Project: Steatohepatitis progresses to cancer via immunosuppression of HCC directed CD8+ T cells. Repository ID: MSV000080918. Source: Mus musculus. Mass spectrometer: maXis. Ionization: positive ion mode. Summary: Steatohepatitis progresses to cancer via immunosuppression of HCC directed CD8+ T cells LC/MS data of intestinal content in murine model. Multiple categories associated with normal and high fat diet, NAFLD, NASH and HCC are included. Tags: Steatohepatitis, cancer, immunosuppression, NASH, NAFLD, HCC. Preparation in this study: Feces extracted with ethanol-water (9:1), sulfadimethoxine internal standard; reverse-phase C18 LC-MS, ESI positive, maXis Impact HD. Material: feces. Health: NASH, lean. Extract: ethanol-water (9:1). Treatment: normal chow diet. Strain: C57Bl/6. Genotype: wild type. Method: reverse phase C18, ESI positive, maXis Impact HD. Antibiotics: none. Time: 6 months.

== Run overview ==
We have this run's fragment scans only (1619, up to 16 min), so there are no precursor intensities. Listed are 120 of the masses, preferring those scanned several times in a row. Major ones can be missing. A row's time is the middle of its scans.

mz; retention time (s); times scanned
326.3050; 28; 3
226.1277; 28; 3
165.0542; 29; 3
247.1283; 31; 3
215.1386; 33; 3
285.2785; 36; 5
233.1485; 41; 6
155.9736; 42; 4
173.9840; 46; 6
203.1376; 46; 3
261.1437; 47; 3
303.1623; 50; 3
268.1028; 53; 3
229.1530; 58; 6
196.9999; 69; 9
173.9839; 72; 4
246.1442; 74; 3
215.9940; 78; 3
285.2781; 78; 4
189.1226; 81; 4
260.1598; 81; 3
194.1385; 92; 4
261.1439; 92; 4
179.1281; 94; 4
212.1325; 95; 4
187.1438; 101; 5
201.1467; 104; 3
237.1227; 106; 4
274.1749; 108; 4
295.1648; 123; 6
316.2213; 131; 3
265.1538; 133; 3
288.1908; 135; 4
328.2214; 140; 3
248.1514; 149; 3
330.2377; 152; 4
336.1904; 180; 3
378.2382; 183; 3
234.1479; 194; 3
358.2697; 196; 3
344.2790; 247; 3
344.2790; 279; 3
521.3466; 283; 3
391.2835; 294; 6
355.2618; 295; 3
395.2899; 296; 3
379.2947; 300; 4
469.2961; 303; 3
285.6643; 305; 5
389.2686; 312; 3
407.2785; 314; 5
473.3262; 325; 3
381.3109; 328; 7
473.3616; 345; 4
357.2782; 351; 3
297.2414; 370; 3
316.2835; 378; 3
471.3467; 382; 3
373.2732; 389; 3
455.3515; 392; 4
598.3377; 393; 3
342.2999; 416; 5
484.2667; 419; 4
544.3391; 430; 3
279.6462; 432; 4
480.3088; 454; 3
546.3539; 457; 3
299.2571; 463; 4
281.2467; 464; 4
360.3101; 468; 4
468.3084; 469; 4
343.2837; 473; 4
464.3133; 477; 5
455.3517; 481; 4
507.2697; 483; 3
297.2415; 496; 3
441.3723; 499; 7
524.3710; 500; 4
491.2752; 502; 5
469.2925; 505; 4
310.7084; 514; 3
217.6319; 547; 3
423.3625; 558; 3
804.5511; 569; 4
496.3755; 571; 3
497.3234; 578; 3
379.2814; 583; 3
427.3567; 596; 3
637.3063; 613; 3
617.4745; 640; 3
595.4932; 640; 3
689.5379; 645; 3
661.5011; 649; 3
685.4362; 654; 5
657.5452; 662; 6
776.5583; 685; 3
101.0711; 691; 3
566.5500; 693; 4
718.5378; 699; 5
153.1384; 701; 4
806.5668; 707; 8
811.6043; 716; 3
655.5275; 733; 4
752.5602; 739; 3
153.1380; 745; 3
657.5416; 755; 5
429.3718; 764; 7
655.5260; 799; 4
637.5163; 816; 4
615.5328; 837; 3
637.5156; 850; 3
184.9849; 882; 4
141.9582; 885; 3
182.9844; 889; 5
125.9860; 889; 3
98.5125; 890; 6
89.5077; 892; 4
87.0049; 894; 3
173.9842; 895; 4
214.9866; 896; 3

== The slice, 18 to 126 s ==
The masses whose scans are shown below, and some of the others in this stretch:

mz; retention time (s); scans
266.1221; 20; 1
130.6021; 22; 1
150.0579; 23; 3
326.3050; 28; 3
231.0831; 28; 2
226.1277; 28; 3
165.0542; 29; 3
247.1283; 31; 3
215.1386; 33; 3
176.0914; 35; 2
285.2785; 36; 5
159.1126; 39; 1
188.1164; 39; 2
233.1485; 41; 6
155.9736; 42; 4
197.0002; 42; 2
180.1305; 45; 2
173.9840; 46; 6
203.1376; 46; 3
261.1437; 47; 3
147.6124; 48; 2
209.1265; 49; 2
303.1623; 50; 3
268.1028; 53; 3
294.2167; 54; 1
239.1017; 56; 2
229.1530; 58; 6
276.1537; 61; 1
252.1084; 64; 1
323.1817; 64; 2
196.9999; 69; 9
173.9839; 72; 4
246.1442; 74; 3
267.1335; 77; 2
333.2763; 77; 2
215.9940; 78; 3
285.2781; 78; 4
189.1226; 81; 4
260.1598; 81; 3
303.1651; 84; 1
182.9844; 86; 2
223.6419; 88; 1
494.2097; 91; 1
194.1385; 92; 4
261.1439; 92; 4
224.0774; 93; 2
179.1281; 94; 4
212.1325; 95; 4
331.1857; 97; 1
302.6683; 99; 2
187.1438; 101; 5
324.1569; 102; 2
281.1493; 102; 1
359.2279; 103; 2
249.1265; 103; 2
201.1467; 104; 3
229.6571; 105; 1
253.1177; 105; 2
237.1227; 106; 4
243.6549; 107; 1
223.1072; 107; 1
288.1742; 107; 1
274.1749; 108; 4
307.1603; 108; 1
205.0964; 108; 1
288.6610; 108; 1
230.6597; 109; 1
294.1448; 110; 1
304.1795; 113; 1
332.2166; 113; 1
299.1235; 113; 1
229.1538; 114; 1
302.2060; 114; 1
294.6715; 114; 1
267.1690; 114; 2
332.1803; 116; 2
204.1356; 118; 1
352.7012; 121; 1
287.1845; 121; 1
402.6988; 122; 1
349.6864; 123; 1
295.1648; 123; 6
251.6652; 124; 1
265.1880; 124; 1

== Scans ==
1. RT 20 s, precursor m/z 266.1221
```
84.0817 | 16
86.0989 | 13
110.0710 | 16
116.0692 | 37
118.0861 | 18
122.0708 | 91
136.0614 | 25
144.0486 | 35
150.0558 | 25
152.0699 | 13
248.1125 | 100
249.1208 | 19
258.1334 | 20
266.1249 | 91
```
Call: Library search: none. Formula: undetermined. Precursor loses H2O to 248.1125. Small ions: 118.0861 C5H12NO2+.

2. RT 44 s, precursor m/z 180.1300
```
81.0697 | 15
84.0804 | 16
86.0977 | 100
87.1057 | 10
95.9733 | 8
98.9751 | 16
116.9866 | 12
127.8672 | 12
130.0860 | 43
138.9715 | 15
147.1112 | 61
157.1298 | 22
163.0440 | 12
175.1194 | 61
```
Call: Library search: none. Formula: undetermined.

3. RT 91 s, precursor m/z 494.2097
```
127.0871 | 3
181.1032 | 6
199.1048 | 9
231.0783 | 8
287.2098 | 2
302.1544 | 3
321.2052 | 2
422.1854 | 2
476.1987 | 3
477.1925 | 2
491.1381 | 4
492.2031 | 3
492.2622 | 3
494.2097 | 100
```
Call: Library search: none. Formula: undetermined. Precursor loses H2O to 476.1987. Small ions: 127.0871 C6H11N2O+.

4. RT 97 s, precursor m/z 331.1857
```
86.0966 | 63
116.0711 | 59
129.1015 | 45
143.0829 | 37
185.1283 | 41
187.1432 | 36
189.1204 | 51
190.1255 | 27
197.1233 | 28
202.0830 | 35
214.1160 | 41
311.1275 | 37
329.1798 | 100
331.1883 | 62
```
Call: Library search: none. Formula: undetermined. Precursor loses C6H10O4 to 185.1283. Small ions: 116.0711 C5H10NO2+, 86.0966 C5H12N+.

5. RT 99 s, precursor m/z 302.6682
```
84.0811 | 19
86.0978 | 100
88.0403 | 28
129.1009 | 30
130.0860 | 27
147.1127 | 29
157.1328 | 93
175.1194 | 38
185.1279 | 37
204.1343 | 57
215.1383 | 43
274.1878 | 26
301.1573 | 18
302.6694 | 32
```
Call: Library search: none. Formula: undetermined. Small ions: 84.0811 C5H10N+.

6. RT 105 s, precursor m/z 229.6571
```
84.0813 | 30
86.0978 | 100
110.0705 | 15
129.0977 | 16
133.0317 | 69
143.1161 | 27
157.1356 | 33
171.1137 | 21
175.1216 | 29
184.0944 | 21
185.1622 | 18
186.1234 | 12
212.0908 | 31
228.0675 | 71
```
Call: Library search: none. Formula: undetermined.

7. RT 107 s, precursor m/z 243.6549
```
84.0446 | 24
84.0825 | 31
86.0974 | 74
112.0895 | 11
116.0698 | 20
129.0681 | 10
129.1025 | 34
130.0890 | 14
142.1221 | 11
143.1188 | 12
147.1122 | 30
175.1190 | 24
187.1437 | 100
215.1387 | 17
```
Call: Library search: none. Formula: undetermined.

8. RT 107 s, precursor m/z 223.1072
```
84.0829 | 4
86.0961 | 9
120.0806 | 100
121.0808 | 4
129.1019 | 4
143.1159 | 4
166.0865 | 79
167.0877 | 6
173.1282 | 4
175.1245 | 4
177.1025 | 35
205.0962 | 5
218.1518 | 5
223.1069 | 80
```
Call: Tentative: Glycyl-L-phenylalanine (C11H14N2O3, [M+H]+), NCC(=O)NC(Cc1ccccc1)C(=O)O, or a close isomer. Class: Organic acids and derivatives > Carboxylic acids and derivatives.
Peak formulas, by exact mass: 120.0806 C8H10N+; 166.0865 C9H12NO2+ (loss of C2H3NO); 177.1025 C10H13N2O+ (loss of CH2O2); 205.0962 C11H13N2O2+ (loss of H2O); 223.1069 C11H15N2O3+ precursor

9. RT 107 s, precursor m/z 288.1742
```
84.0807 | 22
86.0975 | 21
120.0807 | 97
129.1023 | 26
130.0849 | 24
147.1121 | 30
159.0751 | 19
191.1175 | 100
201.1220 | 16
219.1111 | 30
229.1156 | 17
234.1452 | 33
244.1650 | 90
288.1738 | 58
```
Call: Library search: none. Formula: undetermined. Small ions: 147.1121 C6H15N2O2+, 129.1023 C6H13N2O+, 84.0807 C5H10N+.

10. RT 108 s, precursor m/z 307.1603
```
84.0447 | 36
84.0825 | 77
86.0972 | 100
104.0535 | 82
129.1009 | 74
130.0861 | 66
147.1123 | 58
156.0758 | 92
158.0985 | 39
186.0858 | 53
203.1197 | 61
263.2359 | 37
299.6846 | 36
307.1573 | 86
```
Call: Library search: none. Formula: undetermined. Small ions: 156.0758 C6H10N3O2+, 147.1123 C6H15N2O2+, 86.0972 C5H12N+, 84.0447 C4H6NO+.

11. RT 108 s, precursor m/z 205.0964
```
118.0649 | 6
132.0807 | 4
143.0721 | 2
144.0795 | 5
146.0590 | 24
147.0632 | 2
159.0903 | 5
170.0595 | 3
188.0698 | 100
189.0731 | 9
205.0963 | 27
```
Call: Level 2: Tryptophan | C11H12N2O2 | [M+H]+ | NC(Cc1c[nH]c2ccccc12)C(=O)O The spectrum does not separate it from O=C(O)CNCc1c[nH]c2ccccc12. Compound class: Organoheterocyclic compounds > Indoles and derivatives.
Peak formulas, by exact mass: 118.0649 C8H8N+ (loss of C3H5NO2); 132.0807 C9H10N+ (loss of C2H3NO2); 144.0795 C10H10N+ (loss of CH3NO2); 146.0590 C9H8NO+ (loss of C2H5NO); 159.0903 C10H11N2+ (loss of CH2O2); 170.0595 C11H8NO+ (loss of H2O + NH3); 188.0698 C11H10NO2+ (loss of NH3); 205.0963 C11H13N2O2+ precursor

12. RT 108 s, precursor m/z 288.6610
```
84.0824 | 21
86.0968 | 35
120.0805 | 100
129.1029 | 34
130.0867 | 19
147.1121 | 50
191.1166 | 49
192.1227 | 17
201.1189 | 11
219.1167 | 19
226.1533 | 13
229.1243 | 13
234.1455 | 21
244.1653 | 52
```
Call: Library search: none. Formula: undetermined. Small ions: 86.0968 C5H12N+.

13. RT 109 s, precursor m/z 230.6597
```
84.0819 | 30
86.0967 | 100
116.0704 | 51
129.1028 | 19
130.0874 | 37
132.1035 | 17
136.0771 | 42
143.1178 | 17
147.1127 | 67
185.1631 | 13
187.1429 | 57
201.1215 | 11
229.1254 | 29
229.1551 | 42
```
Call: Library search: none. Formula: undetermined.

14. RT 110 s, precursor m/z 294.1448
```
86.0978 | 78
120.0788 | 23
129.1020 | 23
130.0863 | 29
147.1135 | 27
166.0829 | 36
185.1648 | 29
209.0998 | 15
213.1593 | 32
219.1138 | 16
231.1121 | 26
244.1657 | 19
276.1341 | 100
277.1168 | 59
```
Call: [M+H]+ of C14H19N3O4; probably Gln-Phe, NC(=O)CCC(N)C(=O)NC(Cc1ccccc1)C(=O)O or a near isomer. Confidence 0.72.
Peak formulas, by exact mass: 129.1020 C6H13N2O+; 130.0863 C6H12NO2+; 147.1135 C6H15N2O2+; 166.0829 C4H12N3O4+; 219.1138 C12H15N2O2+ (loss of C2H5NO2); 231.1121 C13H15N2O2+ (loss of CH5NO2); 276.1341 C14H18N3O3+ (loss of H2O); 277.1168 C14H17N2O4+ (loss of NH3)

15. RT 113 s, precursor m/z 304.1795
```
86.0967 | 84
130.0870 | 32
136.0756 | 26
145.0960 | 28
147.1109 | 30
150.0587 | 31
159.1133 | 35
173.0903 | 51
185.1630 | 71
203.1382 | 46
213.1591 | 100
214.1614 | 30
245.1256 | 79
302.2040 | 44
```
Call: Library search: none. Formula: undetermined. Small ions: 145.0960 C6H13N2O2+, 130.0870 C6H12NO2+, 86.0967 C5H12N+.

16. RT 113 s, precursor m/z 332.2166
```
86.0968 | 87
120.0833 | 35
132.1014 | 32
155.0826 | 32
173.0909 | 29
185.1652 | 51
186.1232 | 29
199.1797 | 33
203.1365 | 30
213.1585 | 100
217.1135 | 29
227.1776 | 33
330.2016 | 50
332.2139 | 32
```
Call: Ion formula probably C15H30N3O5+. Confidence 0.59.
Chance of each structure for C15H29N3O5 [M+H]+: 0.05 Leu-Ser-Leu, CC(C)CC(N)C(=O)NC(CO)C(=O)NC(CC(C)C)C(=O)O; 0.04 Ile-Ser-Ile, CCC(C)C(N)C(=O)NC(CO)C(=O)NC(C(=O)O)C(C)CC; 0.04 Leu-Val-Thr, CC(C)CC(N)C(=O)NC(C(=O)NC(C(=O)O)C(C)O)C(C)C; 0.03 Ile-Leu-Ser, CCC(C)C(N)C(=O)NC(CC(C)C)C(=O)NC(CO)C(=O)O; 0.84 other
Peak formulas, by exact mass: 86.0968 C5H12N+; 132.1014 C6H14NO2+; 173.0909 C7H13N2O3+; 185.1652 C10H21N2O+; 186.1232 C8H16N3O2+; 199.1797 C11H23N2O+; 213.1585 C11H21N2O2+; 332.2139 C15H30N3O5+ precursor

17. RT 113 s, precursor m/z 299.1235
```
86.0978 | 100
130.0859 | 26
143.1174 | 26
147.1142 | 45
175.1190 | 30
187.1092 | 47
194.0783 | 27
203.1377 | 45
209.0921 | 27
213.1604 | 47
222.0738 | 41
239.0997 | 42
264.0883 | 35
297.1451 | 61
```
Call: The ion is C13H19N2O6+. A better scan would help confirm this.

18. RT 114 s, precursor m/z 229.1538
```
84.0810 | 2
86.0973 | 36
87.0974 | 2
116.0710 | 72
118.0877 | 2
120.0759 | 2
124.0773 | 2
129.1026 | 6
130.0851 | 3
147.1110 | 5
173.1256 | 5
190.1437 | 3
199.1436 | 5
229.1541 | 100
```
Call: Ion C11H21N2O3+, likely [M+H]+ of C11H20N2O3; structure open. Confidence 0.96. Class: Carboxylic acids and derivatives.
Chance of each structure for C11H20N2O3 [M+H]+: 0.18 H-Ile-Pro-OH, CCC(C)C(N)C(=O)N1CCCC1C(=O)O; 0.14 Leucylproline, CC(C)CC(N)C(=O)N1CCCC1C(=O)O; 0.68 other
Peak formulas, by exact mass: 86.0973 C5H12N+; 116.0710 C5H10NO2+; 129.1026 C6H13N2O+; 130.0851 C6H12NO2+ (loss of C5H9NO); 199.1436 C10H19N2O2+ (loss of CH2O); 229.1541 C11H21N2O3+ precursor

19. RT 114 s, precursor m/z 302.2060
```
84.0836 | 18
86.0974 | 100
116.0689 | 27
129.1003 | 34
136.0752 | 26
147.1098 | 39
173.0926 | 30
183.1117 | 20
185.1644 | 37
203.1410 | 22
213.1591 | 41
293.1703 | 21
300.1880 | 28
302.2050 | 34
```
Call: Ion formula probably C14H28N3O4+. A better scan would help confirm this.

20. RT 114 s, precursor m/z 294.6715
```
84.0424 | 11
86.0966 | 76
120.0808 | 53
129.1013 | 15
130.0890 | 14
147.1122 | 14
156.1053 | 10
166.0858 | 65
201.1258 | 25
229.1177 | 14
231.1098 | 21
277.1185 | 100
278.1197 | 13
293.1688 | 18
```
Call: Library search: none. Formula: undetermined. Small ions: 86.0966 C5H12N+.

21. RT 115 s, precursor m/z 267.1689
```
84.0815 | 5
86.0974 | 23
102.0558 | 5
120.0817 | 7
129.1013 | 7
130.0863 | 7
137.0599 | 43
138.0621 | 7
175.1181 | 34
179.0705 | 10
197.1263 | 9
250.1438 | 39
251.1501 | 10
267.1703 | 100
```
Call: Ion formula probably C14H23N2O3+. Confidence 0.57.
Peak formulas, by exact mass: 84.0815 C5H10N+; 102.0558 C4H8NO2+; 129.1013 C6H13N2O+; 130.0863 C6H12NO2+; 137.0599 C8H9O2+; 179.0705 C10H11O3+ (loss of C4H12N2); 250.1438 C14H20NO3+ (loss of NH3); 267.1703 C14H23N2O3+ precursor

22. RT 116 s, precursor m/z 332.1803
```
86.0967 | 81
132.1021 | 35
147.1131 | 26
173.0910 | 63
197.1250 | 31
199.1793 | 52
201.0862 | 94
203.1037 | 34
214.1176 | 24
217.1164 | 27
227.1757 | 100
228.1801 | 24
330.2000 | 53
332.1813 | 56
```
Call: Ion C14H26N3O6+, likely [M+H]+ of C14H25N3O6; structure open. Confidence 0.94.
Peak formulas, by exact mass: 86.0967 C5H12N+; 132.1021 C6H14NO2+; 147.1131 C6H15N2O2+; 173.0910 C7H13N2O3+; 199.1793 C11H23N2O+; 201.0862 C8H13N2O4+; 203.1037 C11H13N3O+•; 214.1176 C9H16N3O3+; 217.1164 C9H17N2O4+; 227.1757 C12H23N2O2+; 332.1813 C14H26N3O6+ precursor

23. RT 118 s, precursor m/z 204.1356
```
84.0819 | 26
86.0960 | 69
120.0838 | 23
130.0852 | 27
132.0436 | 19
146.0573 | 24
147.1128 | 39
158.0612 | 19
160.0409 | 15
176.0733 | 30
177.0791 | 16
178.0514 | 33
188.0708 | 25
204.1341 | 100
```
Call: Ion formula probably C8H18N3O3+. The call may need more than this one scan.

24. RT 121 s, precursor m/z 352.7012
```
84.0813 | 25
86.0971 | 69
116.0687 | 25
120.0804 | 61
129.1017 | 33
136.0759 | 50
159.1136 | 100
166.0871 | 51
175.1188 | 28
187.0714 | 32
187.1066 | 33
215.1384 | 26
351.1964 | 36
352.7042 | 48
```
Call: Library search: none. Formula: undetermined. Small ions: 136.0759 C8H10NO+, 120.0804 C8H10N+, 86.0971 C5H12N+, 84.0813 C5H10N+.

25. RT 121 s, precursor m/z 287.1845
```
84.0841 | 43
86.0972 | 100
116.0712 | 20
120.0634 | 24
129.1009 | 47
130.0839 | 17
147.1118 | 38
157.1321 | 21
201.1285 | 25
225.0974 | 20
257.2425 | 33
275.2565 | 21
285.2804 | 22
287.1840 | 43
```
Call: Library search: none. Formula: undetermined. Small ions: 86.0972 C5H12N+.

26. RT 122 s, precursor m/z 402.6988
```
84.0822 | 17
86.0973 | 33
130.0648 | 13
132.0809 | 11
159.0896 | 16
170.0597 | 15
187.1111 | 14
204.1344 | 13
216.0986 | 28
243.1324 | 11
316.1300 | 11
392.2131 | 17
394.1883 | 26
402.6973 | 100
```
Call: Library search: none. Formula: undetermined. Small ions: 132.0809 C9H10N+, 130.0648 C9H8N+, 86.0973 C5H12N+.

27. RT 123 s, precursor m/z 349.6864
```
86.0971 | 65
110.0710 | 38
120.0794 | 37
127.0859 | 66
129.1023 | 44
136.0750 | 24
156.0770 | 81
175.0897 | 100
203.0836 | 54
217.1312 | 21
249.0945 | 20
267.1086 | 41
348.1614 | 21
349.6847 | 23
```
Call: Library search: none. Formula: undetermined. Small ions: 86.0971 C5H12N+.

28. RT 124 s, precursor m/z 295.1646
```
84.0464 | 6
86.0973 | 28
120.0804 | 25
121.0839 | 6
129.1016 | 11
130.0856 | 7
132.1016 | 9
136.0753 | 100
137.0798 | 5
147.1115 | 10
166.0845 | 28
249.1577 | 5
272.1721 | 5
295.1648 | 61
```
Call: Tentative: H-Tyr-Leu-OH (C15H22N2O4, [M+H]+), O=C(O)C(CC(C)C)NC(=O)C(N)Cc1ccc(O)cc1, or a close isomer.
Peak formulas, by exact mass: 86.0973 C5H12N+; 120.0804 C8H10N+; 129.1016 C6H13N2O+; 130.0856 C6H12NO2+; 132.1016 C6H14NO2+; 136.0753 C8H10NO+; 249.1577 C14H21N2O2+ (loss of CH2O2); 295.1648 C15H23N2O4+ precursor

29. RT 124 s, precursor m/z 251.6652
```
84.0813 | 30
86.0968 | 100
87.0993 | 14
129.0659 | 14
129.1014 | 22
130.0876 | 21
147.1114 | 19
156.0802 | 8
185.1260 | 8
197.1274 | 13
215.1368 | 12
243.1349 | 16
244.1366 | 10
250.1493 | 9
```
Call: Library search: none. Formula: undetermined.

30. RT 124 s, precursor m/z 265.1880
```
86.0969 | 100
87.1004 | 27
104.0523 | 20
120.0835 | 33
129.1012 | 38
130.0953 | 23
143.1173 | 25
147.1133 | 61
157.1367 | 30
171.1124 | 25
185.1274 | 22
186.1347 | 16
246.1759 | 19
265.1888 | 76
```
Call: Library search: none. Formula: undetermined. Small ions: 86.0969 C5H12N+.

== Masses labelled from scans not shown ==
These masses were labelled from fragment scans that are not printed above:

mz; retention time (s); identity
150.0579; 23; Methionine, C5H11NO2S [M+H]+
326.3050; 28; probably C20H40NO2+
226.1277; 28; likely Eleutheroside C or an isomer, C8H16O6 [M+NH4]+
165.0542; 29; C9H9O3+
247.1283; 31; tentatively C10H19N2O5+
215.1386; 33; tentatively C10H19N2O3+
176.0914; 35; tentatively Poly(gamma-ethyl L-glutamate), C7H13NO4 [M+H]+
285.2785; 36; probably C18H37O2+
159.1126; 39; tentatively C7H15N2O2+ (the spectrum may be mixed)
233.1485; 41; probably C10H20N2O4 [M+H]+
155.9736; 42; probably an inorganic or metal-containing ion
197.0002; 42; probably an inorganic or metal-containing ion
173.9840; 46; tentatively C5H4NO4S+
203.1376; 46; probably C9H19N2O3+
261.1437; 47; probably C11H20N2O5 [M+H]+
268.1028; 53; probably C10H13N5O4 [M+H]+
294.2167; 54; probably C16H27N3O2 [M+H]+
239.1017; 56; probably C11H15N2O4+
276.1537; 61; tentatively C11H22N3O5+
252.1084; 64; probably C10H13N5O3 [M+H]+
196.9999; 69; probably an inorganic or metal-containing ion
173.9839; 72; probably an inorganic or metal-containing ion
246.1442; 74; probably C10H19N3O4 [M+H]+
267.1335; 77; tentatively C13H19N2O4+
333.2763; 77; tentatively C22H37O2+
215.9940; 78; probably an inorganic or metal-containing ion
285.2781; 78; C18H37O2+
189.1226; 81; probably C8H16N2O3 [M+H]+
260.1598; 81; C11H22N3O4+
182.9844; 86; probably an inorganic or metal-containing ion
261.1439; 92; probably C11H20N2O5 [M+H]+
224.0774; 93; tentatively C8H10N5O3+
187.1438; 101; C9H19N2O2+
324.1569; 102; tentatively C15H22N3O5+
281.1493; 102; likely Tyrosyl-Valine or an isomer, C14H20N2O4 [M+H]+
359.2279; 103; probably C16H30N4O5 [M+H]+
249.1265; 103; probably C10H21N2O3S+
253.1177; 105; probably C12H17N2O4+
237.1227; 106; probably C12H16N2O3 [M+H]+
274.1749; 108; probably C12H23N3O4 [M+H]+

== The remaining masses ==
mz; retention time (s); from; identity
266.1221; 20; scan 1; unknown
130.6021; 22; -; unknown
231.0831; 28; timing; probably [M+Na]+ of the molecule that gives 226.1277 (likely Eleutheroside C or an isomer)
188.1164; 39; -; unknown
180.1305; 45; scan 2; unknown
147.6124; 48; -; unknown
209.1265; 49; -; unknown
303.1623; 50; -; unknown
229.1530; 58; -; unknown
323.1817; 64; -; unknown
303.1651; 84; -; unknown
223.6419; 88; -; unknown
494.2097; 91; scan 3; unknown
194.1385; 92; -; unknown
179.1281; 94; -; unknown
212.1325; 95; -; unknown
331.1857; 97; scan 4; unknown
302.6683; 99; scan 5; unknown
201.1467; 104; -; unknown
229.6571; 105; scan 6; unknown
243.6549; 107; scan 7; unknown
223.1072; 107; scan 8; tentatively Glycyl-L-phenylalanine or an isomer, C11H14N2O3 [M+H]+
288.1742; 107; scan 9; unknown
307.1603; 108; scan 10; unknown
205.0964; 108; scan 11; putatively Tryptophan or an isomer, C11H12N2O2 [M+H]+
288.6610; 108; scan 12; unknown
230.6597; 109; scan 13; unknown
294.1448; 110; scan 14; likely Gln-Phe or an isomer, C14H19N3O4 [M+H]+
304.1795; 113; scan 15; unknown
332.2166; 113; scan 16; tentatively C15H30N3O5+
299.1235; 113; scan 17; probably C13H19N2O6+
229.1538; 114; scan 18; probably C11H20N2O3 [M+H]+
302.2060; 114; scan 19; tentatively C14H28N3O4+
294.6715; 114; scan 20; unknown
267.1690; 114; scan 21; tentatively C14H23N2O3+
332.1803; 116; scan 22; probably C14H25N3O6 [M+H]+
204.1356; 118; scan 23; tentatively C8H18N3O3+
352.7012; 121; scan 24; unknown
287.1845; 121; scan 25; unknown
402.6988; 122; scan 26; unknown
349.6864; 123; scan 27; unknown
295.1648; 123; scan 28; tentatively H-Tyr-Leu-OH or an isomer, C15H22N2O4 [M+H]+
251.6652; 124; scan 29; unknown
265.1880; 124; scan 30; unknown

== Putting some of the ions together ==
- At 28 s, 2 masses probably come from one molecule, likely Eleutheroside C or an isomer (C8H16O6): 226.1277 [M+NH4]+ and 231.0831 [M+Na]+.